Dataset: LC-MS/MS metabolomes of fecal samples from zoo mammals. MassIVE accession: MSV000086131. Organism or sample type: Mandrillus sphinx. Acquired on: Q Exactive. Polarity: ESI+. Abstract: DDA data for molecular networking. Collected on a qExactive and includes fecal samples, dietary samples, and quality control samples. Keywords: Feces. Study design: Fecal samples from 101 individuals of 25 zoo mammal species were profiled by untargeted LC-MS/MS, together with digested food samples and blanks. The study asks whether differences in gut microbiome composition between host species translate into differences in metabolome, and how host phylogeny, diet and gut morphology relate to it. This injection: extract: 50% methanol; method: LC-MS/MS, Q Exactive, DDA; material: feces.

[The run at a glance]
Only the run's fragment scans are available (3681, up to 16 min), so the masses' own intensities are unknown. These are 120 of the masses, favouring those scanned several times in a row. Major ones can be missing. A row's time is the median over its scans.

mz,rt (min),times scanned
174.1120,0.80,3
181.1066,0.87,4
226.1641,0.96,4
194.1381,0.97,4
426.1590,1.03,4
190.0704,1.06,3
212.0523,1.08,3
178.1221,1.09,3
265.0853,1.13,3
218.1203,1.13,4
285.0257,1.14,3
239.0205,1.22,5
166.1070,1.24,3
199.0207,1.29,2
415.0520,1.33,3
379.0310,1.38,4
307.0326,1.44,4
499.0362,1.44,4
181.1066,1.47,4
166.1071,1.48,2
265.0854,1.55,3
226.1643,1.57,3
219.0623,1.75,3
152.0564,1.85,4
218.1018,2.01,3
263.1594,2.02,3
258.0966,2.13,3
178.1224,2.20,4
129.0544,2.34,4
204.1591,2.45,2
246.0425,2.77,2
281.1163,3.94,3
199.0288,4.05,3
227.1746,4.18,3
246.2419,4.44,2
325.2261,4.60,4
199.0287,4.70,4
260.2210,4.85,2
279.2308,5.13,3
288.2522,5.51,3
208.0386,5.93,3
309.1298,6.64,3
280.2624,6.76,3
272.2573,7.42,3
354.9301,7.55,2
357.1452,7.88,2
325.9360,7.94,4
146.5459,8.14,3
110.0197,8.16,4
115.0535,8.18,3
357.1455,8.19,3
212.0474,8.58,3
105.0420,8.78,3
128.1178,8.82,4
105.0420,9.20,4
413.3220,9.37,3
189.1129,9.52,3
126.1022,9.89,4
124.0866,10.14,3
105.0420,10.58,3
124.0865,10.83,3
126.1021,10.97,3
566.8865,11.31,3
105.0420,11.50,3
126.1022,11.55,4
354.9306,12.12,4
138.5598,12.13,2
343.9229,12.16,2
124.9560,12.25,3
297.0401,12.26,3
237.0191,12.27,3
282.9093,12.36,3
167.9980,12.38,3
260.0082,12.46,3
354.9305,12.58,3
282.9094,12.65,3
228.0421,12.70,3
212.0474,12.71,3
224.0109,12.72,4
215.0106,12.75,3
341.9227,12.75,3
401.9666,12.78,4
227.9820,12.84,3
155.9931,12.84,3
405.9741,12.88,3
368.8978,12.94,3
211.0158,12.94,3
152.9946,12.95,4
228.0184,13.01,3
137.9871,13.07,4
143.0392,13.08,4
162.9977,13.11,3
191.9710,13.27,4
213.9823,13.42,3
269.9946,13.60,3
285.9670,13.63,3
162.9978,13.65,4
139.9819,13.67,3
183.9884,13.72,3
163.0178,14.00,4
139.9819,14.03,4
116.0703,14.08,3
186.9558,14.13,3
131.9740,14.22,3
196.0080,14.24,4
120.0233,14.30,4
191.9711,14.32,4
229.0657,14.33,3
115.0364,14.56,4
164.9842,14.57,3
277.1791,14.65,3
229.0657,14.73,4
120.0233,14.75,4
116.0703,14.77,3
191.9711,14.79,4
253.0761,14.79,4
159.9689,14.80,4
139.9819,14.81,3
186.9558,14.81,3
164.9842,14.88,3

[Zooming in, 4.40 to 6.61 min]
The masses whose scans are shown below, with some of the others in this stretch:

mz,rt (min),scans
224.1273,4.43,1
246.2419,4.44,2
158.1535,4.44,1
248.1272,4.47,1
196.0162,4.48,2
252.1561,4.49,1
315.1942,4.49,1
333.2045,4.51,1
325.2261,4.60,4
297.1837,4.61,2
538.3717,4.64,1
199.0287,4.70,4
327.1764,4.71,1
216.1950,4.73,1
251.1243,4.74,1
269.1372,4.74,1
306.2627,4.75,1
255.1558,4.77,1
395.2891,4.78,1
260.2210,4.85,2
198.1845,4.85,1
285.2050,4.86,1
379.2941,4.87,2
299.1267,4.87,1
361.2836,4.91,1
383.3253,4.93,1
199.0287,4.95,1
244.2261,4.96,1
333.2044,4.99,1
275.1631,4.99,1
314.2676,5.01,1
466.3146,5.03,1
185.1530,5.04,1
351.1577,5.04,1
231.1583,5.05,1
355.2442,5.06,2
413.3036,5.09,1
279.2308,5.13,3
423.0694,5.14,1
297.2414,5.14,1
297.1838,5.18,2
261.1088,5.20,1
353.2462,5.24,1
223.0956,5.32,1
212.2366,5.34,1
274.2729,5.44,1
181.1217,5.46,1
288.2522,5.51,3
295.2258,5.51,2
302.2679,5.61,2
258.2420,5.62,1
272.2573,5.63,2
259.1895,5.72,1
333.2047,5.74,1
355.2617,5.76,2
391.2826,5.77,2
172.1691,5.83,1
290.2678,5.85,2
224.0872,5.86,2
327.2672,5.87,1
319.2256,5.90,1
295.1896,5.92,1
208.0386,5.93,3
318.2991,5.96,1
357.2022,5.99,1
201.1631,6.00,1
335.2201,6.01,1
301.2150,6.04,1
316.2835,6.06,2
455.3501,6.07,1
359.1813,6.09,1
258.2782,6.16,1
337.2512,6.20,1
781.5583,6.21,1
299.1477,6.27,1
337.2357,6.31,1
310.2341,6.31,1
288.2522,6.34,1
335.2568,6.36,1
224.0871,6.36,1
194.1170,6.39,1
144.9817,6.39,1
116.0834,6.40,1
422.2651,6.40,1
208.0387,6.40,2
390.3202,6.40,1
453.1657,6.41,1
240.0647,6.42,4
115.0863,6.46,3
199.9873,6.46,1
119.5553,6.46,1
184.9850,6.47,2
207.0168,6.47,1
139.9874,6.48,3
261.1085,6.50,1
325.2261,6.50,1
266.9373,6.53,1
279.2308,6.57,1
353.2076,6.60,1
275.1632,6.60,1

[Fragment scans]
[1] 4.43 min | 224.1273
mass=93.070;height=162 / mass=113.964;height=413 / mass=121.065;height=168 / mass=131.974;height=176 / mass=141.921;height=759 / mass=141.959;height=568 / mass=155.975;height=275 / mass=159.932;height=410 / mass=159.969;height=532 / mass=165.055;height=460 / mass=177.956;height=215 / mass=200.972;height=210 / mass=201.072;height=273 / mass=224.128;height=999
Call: Composition C12H18NO3+; not identified further. A better scan would help confirm this. Some main peaks are unassigned, so the spectrum may be mixed.

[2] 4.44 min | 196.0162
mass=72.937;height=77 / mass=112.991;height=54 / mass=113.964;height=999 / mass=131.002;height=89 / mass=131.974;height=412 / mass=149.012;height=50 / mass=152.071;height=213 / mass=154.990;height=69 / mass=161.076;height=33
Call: Probably not a sample metabolite as such: iron adduct ion, FeC6H10N3O+.

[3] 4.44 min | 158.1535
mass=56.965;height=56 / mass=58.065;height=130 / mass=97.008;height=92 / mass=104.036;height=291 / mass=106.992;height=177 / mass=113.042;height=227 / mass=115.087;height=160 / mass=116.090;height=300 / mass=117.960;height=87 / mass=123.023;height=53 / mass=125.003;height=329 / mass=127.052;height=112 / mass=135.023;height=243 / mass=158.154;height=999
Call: Tentative composition C9H20NO+. The call may need more than this one scan. Some main peaks are unassigned, so the spectrum may be mixed.

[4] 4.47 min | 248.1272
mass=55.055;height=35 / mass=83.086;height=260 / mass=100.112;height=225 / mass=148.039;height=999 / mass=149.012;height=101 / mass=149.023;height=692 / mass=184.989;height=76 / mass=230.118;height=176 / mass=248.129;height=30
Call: Likely 2-(cyclohexylcarbamoyl)benzoic acid, O=C(O)c1ccccc1C(=O)NC1CCCCC1 (C14H17NO3, [M+H]+).
Possible structures for C14H17NO3 [M+H]+ (probability):
- 75% 2-(cyclohexylcarbamoyl)benzoic acid, O=C(O)c1ccccc1C(=O)NC1CCCCC1
- 25% other
Assigned peaks:
- m/z 248.129 precursor
- m/z 230.118 C14H16NO2+ loss of H2O
- m/z 149.023 C8H5O3+ (*C(=O)c1ccccc1C(=O)O)
- m/z 148.039 C8H6NO2+ loss of C6H12O
- m/z 100.112 C6H14N+ (*NC1CCCCC1)
- m/z 83.086 C6H11+ (*C1CCCCC1)

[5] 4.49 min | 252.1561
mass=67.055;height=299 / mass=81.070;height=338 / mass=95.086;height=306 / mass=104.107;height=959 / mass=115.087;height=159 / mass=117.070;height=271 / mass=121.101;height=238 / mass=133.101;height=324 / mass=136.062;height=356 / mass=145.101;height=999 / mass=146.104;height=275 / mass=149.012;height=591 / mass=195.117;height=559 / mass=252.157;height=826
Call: C12H23NNaO3+; most likely C12H23NO3 as [M+Na]+. No structure assigned. Likely class: Fatty Acyls. This ion alone may not settle the call.
Assigned peaks:
- m/z 252.157 precursor
- m/z 145.101 C11H13+
- m/z 133.101 C10H13+
- m/z 121.101 C9H13+
- m/z 117.070 C9H9+
- m/z 104.107 C5H14NO+ loss of C7H9NaO2
- m/z 95.086 C7H11+ loss of C5H12NNaO3
- m/z 81.070 C6H9+ loss of C6H14NNaO3
- m/z 67.055 C5H7+ loss of C7H16NNaO3

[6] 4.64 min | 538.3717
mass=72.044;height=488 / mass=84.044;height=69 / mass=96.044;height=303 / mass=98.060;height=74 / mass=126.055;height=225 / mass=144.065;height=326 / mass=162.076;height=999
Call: Tentative composition C30H52NO7+.
Assigned peaks:
- m/z 162.076 C6H12NO4+
- m/z 144.065 C6H10NO3+
- m/z 126.055 C6H8NO2+
- m/z 98.060 C5H8NO+
- m/z 96.044 C5H6NO+
- m/z 84.044 C4H6NO+
- m/z 72.044 C3H6NO+

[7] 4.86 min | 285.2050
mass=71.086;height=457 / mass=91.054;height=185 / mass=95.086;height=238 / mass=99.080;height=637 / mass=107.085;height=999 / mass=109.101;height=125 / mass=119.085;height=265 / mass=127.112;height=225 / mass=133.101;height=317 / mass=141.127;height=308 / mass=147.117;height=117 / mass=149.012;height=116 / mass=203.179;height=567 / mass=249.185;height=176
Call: C16H29O4+; most likely C16H28O4 as [M+H]+. No structure assigned.
Assigned peaks:
- m/z 249.185 C16H25O2+ loss of 2 H2O
- m/z 203.179 C15H23+
- m/z 147.117 C11H15+
- m/z 141.127 C9H17O+ loss of C7H12O3
- m/z 133.101 C10H13+
- m/z 127.112 C8H15O+ loss of C8H14O3
- m/z 119.085 C9H11+
- m/z 109.101 C8H13+ loss of C8H16O4
- m/z 107.085 C8H11+ loss of C8H18O4
- m/z 99.080 C6H11O+ loss of C10H18O3
- m/z 95.086 C7H11+ loss of C9H18O4
- m/z 91.054 C7H7+
- m/z 71.086 C5H11+

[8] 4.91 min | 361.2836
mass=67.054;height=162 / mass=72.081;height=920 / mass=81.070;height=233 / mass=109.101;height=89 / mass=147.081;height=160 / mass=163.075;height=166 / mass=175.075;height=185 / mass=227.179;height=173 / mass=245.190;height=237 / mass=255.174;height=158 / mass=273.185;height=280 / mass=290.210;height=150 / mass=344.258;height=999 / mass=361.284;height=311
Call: Composition C22H37N2O2+; not identified further.
Assigned peaks:
- m/z 361.284 precursor
- m/z 344.258 C22H34NO2+ loss of NH3
- m/z 290.210 C18H28NO2+ loss of C4H9N
- m/z 273.185 C18H25O2+ loss of C4H12N2
- m/z 245.190 C17H25O+ loss of C5H12N2O
- m/z 227.179 C17H23+ loss of C5H14N2O2
- m/z 175.075 C11H11O2+ loss of C11H26N2
- m/z 163.075 C10H11O2+ loss of C12H26N2
- m/z 147.081 C10H11O+
- m/z 109.101 C8H13+
- m/z 81.070 C6H9+
- m/z 72.081 C4H10N+
- m/z 67.054 C5H7+

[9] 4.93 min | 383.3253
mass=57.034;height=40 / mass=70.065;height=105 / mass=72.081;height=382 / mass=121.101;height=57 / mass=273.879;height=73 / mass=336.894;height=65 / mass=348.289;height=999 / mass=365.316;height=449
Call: C22H43N2O3+; most likely C22H42N2O3 as [M+H]+. No structure assigned.
Assigned peaks:
- m/z 365.316 C22H41N2O2+ loss of H2O
- m/z 348.289 C22H38NO2+ loss of H2O + NH3
- m/z 121.101 C9H13+
- m/z 72.081 C4H10N+
- m/z 70.065 C4H8N+

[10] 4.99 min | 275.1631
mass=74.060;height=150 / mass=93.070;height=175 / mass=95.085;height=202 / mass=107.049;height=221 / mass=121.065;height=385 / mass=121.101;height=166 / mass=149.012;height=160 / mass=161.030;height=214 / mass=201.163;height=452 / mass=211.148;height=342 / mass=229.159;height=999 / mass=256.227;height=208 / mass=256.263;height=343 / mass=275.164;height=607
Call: Composition C17H23O3+; not identified further.
Assigned peaks:
- m/z 275.164 precursor
- m/z 229.159 C16H21O+ loss of CH2O2
- m/z 211.148 C16H19+ loss of CH2O2 + H2O
- m/z 201.163 C15H21+ loss of C2H2O3
- m/z 121.101 C9H13+ loss of C8H10O3
- m/z 121.065 C8H9O+ loss of C9H14O2
- m/z 107.049 C7H7O+ loss of C10H16O2
- m/z 95.085 C7H11+ loss of C10H12O3
- m/z 93.070 C7H9+ loss of C10H14O3

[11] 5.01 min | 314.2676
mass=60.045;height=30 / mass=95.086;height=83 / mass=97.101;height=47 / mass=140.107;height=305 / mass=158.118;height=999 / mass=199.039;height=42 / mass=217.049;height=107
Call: Composition C18H36NO3+; not identified further.
Assigned peaks:
- m/z 158.118 C8H16NO2+ loss of C10H20O
- m/z 140.107 C8H14NO+ loss of C10H22O2
- m/z 97.101 C7H13+
- m/z 95.086 C7H11+

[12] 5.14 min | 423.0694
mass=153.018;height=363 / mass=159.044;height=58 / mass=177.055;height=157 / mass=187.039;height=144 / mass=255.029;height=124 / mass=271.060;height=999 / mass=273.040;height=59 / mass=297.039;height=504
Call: Formula only (level 4): ion C22H15O9+; adduct uncertain.
Assigned peaks:
- m/z 297.039 C16H9O6+ loss of C6H6O3
- m/z 273.040 C14H9O6+ loss of C8H6O3
- m/z 271.060 C15H11O5+ loss of C7H4O4
- m/z 187.039 C11H7O3+
- m/z 177.055 C10H9O3+
- m/z 159.044 C10H7O2+
- m/z 153.018 C7H5O4+

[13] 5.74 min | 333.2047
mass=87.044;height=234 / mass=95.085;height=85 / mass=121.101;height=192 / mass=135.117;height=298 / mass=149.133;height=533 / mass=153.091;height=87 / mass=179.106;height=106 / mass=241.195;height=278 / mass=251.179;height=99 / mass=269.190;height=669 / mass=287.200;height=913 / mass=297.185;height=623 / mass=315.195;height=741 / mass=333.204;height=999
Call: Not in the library, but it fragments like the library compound (C=CC1(C)CC(O)C2(CCC3C(C)(C(=O)O)CCCC3(C)C2=O)C1) offset by -2.0157 = -H2. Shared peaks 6, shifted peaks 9. So [M+H]+ of C20H28O4. The link is tentative.
Assigned peaks:
- m/z 333.204 precursor
- m/z 315.195 C20H27O3+ loss of H2O
- m/z 297.185 C20H25O2+ loss of 2 H2O
- m/z 287.200 C19H27O2+ loss of CH2O2
- m/z 269.190 C19H25O+ loss of CH2O2 + H2O
- m/z 251.179 C19H23+
- m/z 241.195 C18H25+ loss of C2H4O4
- m/z 179.106 C11H15O2+ loss of C9H14O2
- m/z 149.133 C11H17+ loss of C9H12O4
- m/z 135.117 C10H15+ loss of C10H14O4
- m/z 121.101 C9H13+

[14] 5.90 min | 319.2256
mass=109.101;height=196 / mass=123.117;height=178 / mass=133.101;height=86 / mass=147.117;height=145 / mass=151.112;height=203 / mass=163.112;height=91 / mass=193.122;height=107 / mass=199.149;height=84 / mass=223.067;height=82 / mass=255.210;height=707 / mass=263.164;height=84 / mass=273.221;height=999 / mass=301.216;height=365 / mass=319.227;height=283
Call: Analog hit: 7-hydroxy-1,4a-dimethyl-9-oxo-7-propan-2-yl-2,3,4,4b,5,6,10,10a-octahydrophenanthrene-1-carboxylic acid | CC(C)C1(O)C=C2C(=O)CC3C(C)(C(=O)O)CCCC3(C)C2CC1 | [M+H-H2O]+ | delta +2.0157 | +H2. 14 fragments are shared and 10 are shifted. That gives C20H31O3+. The link is tentative.
Assigned peaks:
- m/z 319.227 precursor
- m/z 301.216 C20H29O2+ loss of H2O
- m/z 273.221 C19H29O+ loss of CH2O2
- m/z 263.164 C16H23O3+ loss of C4H8
- m/z 255.210 C19H27+ loss of CH2O2 + H2O
- m/z 199.149 C15H19+ loss of C5H12O3
- m/z 163.112 C11H15O+ loss of C9H16O2
- m/z 151.112 C10H15O+ loss of C10H16O2
- m/z 147.117 C11H15+ loss of C9H16O3
- m/z 133.101 C10H13+ loss of C10H18O3
- m/z 123.117 C9H15+ loss of C11H16O3
- m/z 109.101 C8H13+

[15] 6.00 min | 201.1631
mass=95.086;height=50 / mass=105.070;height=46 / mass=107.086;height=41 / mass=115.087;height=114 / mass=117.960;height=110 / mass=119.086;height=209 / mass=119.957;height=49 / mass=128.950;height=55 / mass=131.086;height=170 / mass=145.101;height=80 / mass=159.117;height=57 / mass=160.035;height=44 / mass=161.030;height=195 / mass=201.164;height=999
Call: Composition C15H21+; not identified further.

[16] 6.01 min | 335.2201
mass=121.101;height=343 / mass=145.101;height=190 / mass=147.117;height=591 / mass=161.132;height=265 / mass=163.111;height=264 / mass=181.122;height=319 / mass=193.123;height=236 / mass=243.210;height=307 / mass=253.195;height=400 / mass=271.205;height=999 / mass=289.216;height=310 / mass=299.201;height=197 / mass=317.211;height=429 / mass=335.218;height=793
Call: C20H30O4, [M+H]+: C1(C)(C=C)CC(O)C2(CCC3C(C)(C(=O)O)CCCC3(C)C2=O)C1 or an isomer (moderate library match).
Assigned peaks:
- m/z 335.218 precursor
- m/z 317.211 C20H29O3+ loss of H2O
- m/z 299.201 C20H27O2+ loss of 2 H2O
- m/z 289.216 C19H29O2+ loss of CH2O2
- m/z 271.205 C19H27O+ loss of CH2O2 + H2O
- m/z 253.195 C19H25+
- m/z 243.210 C18H27+ loss of C2H4O4
- m/z 193.123 C12H17O2+ loss of C8H14O2
- m/z 163.111 C11H15O+ loss of C9H16O3
- m/z 161.132 C12H17+ loss of C8H14O4
- m/z 147.117 C11H15+ loss of C9H16O4
- m/z 145.101 C11H13+ loss of C9H18O4
- m/z 121.101 C9H13+

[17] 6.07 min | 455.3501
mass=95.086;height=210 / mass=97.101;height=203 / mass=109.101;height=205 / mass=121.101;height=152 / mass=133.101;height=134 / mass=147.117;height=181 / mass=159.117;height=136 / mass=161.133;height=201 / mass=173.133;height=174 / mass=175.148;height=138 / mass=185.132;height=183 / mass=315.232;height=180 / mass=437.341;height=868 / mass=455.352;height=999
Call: Composition C30H47O3+; not identified further.
Assigned peaks:
- m/z 455.352 precursor
- m/z 437.341 C30H45O2+ loss of H2O
- m/z 315.232 C21H31O2+ loss of C9H16O
- m/z 185.132 C14H17+
- m/z 175.148 C13H19+
- m/z 173.133 C13H17+
- m/z 161.133 C12H17+
- m/z 159.117 C12H15+
- m/z 147.117 C11H15+
- m/z 133.101 C10H13+
- m/z 121.101 C9H13+
- m/z 109.101 C8H13+
- m/z 97.101 C7H13+
- m/z 95.086 C7H11+

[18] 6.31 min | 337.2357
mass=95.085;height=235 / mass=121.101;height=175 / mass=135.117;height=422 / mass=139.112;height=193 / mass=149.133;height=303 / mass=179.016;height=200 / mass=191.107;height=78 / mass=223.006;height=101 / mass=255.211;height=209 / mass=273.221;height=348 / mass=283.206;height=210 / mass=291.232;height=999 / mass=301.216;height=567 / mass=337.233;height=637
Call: [M+H]+ of C20H32O4. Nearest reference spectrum Dihydroagathic acid, C=C1CCC2C(C)(C(=O)O)CCCC2(C)C1CCC(C)CC(=O)O; the fit is partial, so an isomer is as likely.
Assigned peaks:
- m/z 301.216 C20H29O2+ loss of 2 H2O
- m/z 291.232 C19H31O2+ loss of CH2O2
- m/z 273.221 C19H29O+ loss of CH2O2 + H2O
- m/z 255.211 C19H27+
- m/z 149.133 C11H17+ loss of C9H16O4
- m/z 139.112 C9H15O+ loss of C11H18O3
- m/z 135.117 C10H15+
- m/z 121.101 C9H13+
- m/z 95.085 C7H11+

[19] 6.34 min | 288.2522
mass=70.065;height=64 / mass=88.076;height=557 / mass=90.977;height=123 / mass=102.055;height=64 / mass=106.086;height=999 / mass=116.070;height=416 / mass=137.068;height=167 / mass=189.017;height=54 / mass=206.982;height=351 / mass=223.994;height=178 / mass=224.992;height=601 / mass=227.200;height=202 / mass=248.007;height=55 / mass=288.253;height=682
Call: [M+H]+ of C16H33NO3; a weak lead is Lauryl diethanolamide, CCCCCCCCCCCC(=O)N(CCO)CCO or something close to it. Likely class: Fatty Acyls.
Assigned peaks:
- m/z 288.253 precursor
- m/z 227.200 C14H27O2+ loss of C2H7NO
- m/z 116.070 C5H10NO2+ loss of C11H24O
- m/z 106.086 C4H12NO2+ loss of C12H22O
- m/z 102.055 C4H8NO2+ loss of C12H26O
- m/z 88.076 C4H10NO+
- m/z 70.065 C4H8N+

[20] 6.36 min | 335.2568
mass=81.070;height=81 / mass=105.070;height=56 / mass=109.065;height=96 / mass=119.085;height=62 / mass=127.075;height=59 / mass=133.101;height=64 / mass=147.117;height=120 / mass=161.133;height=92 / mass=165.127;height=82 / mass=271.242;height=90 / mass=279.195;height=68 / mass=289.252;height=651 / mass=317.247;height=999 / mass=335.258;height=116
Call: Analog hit: Prostaglandin A1 | CCCCCC(O)C=CC1C=CC(=O)C1CCCCCCC(=O)O | [M+H-H2O]+ | delta +16.0313 | +CH4. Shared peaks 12, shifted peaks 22. Ion formula C21H35O3+. The link is tentative.
Assigned peaks:
- m/z 335.258 precursor
- m/z 317.247 C21H33O2+ loss of H2O
- m/z 289.252 C20H33O+ loss of CH2O2
- m/z 271.242 C20H31+ loss of CH2O2 + H2O
- m/z 161.133 C12H17+ loss of C9H18O3
- m/z 147.117 C11H15+ loss of C10H20O3
- m/z 133.101 C10H13+
- m/z 119.085 C9H11+
- m/z 109.065 C7H9O+
- m/z 105.070 C8H9+
- m/z 81.070 C6H9+

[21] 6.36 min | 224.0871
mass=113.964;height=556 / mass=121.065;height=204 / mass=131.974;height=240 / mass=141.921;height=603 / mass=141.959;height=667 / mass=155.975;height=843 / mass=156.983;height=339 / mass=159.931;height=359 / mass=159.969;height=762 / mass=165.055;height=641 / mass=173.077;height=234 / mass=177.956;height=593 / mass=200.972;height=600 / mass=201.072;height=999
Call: By mass alone: 121.065 C8H9O+.

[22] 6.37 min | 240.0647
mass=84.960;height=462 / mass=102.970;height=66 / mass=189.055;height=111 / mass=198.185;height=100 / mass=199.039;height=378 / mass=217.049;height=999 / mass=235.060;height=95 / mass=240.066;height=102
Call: Probably not a sample metabolite as such: calcium adduct ion, CaC8H14N3O3+.

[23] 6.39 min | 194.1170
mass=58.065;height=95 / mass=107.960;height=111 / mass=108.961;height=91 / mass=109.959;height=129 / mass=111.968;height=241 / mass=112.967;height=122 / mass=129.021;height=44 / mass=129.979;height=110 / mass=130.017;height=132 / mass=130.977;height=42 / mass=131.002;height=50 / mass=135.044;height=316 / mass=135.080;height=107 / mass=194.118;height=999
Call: C11H16NO2+; most likely C11H15NO2 as [M+H]+. No structure assigned.

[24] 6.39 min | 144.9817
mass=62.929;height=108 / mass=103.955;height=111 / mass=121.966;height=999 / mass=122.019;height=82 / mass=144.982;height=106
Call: Reads as inorganic or metal-containing ion.

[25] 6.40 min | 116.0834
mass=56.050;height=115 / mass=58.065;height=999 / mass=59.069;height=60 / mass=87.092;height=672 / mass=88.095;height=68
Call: By mass alone: 58.065 C3H8N+, 56.050 C3H6N+.

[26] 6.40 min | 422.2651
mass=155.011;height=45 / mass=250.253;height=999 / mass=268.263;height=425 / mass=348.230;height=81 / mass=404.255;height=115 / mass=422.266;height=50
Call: Tentatively the lipid LPE O-15:2 (C20H40NO6P, [M+H]+).
Assigned peaks:
- m/z 422.266 precursor
- m/z 404.255 C20H39NO5P+ loss of H2O
- m/z 348.230 C17H35NO4P+ loss of C3H6O2
- m/z 268.263 C17H34NO+ loss of C3H7O5P
- m/z 250.253 C17H32N+ loss of C3H9O6P
- m/z 155.011 C3H8O5P+

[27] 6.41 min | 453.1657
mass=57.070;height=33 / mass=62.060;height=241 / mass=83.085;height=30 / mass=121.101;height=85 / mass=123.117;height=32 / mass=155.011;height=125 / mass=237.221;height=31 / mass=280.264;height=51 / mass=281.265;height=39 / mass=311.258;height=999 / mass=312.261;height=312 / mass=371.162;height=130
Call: By mass alone: 121.101 C9H13+, 62.060 C2H8NO+.

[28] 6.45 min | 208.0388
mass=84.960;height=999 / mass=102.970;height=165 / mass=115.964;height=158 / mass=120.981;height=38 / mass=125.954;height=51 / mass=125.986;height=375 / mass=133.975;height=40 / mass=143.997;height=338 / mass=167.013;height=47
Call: Probably not a sample metabolite as such: calcium adduct ion, CaC7H10N3O2+.

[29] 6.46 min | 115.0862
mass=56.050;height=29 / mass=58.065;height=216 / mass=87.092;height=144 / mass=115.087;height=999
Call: C5H11N2O+; most likely C5H10N2O as [M+H]+. No structure assigned.
Possible structures for C5H10N2O [M+H]+ (probability):
- 34% 1,3-Dimethyl-2-imidazolidinone, CN1CCN(C)C1=O
- 7% 1-methylpiperazin-2-one, CN1CCNCC1=O
- 59% other
Assigned peaks:
- m/z 115.087 precursor
- m/z 87.092 C4H11N2+ loss of CO
- m/z 58.065 C3H8N+ loss of C2H3NO
- m/z 56.050 C3H6N+ loss of C2H5NO

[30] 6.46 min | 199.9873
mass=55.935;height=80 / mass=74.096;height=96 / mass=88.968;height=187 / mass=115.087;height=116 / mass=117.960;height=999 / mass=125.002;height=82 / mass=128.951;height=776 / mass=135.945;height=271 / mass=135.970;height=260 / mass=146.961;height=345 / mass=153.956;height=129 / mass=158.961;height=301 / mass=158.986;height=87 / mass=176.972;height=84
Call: Reads as inorganic or metal-containing ion.

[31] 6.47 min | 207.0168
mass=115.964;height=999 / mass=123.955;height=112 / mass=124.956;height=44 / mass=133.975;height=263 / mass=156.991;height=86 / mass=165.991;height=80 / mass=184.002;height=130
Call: Reads as inorganic or metal-containing ion.

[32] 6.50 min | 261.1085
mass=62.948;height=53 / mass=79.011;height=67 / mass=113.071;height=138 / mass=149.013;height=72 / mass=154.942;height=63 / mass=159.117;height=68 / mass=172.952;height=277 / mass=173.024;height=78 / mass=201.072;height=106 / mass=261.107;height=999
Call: By mass alone: 159.117 C12H15+, 113.071 C5H9N2O+.

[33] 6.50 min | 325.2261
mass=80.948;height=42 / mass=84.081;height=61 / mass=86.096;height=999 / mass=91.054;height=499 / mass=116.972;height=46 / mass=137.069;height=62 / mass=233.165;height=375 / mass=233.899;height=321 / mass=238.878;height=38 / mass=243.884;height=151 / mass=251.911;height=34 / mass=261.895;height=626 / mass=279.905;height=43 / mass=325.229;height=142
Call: Likely Denatonium, CC[N+](CC)(CC(=O)Nc1c(C)cccc1C)Cc1ccccc1 (C21H29N2O, [M]+).
Possible structures for C21H29N2O [M]+ (probability):
- 89% Denatonium, CC[N+](CC)(CC(=O)Nc1c(C)cccc1C)Cc1ccccc1
- 11% other
Assigned peaks:
- m/z 325.229 precursor
- m/z 233.165 C14H21N2O+ loss of C7H8
- m/z 91.054 C7H7+ benzyl/tropylium
- m/z 86.096 C5H12N+
- m/z 84.081 C5H10N+

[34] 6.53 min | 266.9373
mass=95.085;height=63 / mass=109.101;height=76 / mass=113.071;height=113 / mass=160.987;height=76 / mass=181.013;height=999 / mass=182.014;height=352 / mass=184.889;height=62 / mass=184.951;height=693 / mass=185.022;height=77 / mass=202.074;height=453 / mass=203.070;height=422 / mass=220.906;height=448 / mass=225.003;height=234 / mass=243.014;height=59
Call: Reads as inorganic or metal-containing ion. A better scan would help confirm this.

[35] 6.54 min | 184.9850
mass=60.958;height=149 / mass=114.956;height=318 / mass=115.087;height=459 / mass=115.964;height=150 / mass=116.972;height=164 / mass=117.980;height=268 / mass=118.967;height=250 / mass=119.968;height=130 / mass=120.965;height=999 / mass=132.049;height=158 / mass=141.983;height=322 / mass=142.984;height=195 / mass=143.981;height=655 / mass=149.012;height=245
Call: Reads as inorganic or metal-containing ion.

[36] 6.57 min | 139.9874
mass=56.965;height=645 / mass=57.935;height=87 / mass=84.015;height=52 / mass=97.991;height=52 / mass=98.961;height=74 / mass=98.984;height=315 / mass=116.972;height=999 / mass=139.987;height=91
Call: Reads as inorganic or metal-containing ion.

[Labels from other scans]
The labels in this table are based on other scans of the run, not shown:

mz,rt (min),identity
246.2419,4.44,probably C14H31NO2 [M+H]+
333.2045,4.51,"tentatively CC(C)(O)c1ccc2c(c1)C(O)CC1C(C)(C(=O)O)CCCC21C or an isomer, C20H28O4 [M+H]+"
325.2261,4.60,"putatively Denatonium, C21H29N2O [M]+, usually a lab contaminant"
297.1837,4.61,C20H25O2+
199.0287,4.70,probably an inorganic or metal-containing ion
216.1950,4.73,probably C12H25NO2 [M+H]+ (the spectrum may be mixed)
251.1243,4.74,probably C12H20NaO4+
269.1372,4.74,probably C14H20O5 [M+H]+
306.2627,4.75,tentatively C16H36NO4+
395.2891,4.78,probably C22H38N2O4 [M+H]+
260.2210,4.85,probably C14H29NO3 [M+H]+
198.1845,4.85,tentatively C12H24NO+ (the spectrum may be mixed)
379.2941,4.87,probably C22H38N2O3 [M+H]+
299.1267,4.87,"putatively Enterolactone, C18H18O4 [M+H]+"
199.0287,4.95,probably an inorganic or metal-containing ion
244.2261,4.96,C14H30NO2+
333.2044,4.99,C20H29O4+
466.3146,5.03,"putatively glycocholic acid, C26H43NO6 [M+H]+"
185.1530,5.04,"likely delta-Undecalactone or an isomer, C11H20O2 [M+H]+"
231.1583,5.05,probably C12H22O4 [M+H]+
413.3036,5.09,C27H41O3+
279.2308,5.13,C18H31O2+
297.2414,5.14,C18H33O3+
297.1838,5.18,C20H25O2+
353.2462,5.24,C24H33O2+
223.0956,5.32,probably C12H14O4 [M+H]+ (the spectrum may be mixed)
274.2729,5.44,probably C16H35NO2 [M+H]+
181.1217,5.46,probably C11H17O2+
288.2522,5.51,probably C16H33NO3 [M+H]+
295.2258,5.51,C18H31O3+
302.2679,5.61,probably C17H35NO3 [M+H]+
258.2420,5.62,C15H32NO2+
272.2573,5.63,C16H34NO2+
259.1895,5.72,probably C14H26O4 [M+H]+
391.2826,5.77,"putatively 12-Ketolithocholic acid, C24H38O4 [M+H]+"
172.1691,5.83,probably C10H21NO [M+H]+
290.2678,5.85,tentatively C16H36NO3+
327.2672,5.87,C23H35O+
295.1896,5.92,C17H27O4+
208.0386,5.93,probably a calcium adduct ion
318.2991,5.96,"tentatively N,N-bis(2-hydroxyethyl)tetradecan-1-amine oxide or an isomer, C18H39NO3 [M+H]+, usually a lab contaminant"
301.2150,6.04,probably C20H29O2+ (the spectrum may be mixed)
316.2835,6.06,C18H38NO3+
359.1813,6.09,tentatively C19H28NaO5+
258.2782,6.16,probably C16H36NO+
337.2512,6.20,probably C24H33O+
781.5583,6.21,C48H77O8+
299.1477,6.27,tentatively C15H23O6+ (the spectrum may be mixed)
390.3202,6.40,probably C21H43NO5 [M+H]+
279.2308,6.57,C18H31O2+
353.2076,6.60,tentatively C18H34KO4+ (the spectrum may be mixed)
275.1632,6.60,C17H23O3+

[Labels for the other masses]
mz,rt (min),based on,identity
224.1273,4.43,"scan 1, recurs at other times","probably C12H18NO3+ (the spectrum may be mixed) (perhaps background, or a peak's tail)"
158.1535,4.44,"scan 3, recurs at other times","tentatively C9H20NO+ (the spectrum may be mixed) (perhaps background, or a peak's tail)"
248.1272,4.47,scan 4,"likely 2-(cyclohexylcarbamoyl)benzoic acid, C14H17NO3 [M+H]+"
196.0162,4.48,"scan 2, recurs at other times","probably an iron adduct ion (perhaps background, or a peak's tail)"
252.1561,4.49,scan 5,probably C12H23NO3 [M+Na]+
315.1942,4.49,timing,probably [M+H-H2O]+ of the molecule that gives 333.2045 (C20H28O4)
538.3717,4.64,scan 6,tentatively C30H52NO7+
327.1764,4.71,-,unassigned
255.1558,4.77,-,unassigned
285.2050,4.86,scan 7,probably C16H28O4 [M+H]+
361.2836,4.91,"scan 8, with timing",probably [M+H-H2O]+ of the molecule that gives 379.2941 (C22H38N2O3)
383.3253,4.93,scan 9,probably C22H42N2O3 [M+H]+
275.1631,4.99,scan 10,C17H23O3+
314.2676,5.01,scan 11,C18H36NO3+
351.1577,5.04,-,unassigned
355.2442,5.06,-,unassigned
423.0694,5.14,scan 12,C22H15O9+
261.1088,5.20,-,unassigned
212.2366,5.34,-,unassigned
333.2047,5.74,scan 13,probably C20H28O4 [M+H]+
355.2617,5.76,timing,probably [M+H-2H2O]+ of the molecule that gives 391.2826 (putatively 12-Ketolithocholic acid)
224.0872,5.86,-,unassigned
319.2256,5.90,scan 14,C20H31O3+
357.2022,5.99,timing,probably [M+Na]+ of the molecule that gives 335.2201 (C20H30O4)
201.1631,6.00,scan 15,probably C15H21+
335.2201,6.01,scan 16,"tentatively C=CC1(C)CC(O)C2(CCC3C(C)(C(=O)O)CCCC3(C)C2=O)C1 or an isomer, C20H30O4 [M+H]+"
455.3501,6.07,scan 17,C30H47O3+
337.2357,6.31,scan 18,"tentatively Dihydroagathic acid or an isomer, C20H32O4 [M+H]+"
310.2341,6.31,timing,"probably [M+Na]+ of the molecule that gives 288.2522 (tentatively Lauryl diethanolamide or an isomer), usually a lab contaminant"
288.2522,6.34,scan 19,"tentatively Lauryl diethanolamide or an isomer, C16H33NO3 [M+H]+, usually a lab contaminant"
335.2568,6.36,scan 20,C21H35O3+
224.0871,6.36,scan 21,unassigned
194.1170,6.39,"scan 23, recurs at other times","probably C11H15NO2 [M+H]+ (perhaps background, or a peak's tail)"
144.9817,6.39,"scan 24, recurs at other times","probably an inorganic or metal-containing ion (perhaps background, or a peak's tail)"
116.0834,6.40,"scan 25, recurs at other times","unassigned (perhaps background, or a peak's tail)"
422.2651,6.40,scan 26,"tentatively LPE O-15:2, C20H40NO6P [M+H]+"
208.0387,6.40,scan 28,probably a calcium adduct ion
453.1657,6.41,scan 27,unassigned
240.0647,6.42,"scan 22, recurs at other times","probably a calcium adduct ion (perhaps background, or a peak's tail)"
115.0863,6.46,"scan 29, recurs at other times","probably C5H10N2O [M+H]+ (perhaps background, or a peak's tail)"
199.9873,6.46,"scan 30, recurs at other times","probably an inorganic or metal-containing ion (perhaps background, or a peak's tail)"
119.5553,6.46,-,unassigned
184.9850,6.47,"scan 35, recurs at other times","probably an inorganic or metal-containing ion (perhaps background, or a peak's tail)"
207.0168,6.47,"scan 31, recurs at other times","probably an inorganic or metal-containing ion (perhaps background, or a peak's tail)"
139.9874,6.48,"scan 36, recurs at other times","probably an inorganic or metal-containing ion (perhaps background, or a peak's tail)"
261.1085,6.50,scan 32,unassigned
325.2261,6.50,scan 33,"likely Denatonium, C21H29N2O [M]+, usually a lab contaminant"
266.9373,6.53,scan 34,probably an inorganic or metal-containing ion

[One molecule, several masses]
- At 4.51 min, 2 masses probably come from one molecule, tentatively CC(C)(O)c1ccc2c(c1)C(O)CC1C(C)(C(=O)O)CCCC21C or an isomer (C20H28O4): 333.2045 [M+H]+ and 315.1942 [M+H-H2O]+.
- At 4.87 min, 2 masses probably come from one molecule, C22H38N2O3: 379.2941 [M+H]+ and 361.2836 [M+H-H2O]+.
- At 5.77 min, 2 masses probably come from one molecule, putatively 12-Ketolithocholic acid (C24H38O4): 391.2826 [M+H]+ and 355.2617 [M+H-2H2O]+.
- At 6.01 min, 2 masses probably come from one molecule, tentatively C=CC1(C)CC(O)C2(CCC3C(C)(C(=O)O)CCCC3(C)C2=O)C1 or an isomer (C20H30O4): 335.2201 [M+H]+ and 357.2022 [M+Na]+.
- At 6.34 min, 2 masses probably come from one molecule, tentatively Lauryl diethanolamide or an isomer (C16H33NO3), usually a lab contaminant: 288.2522 [M+H]+ and 310.2341 [M+Na]+.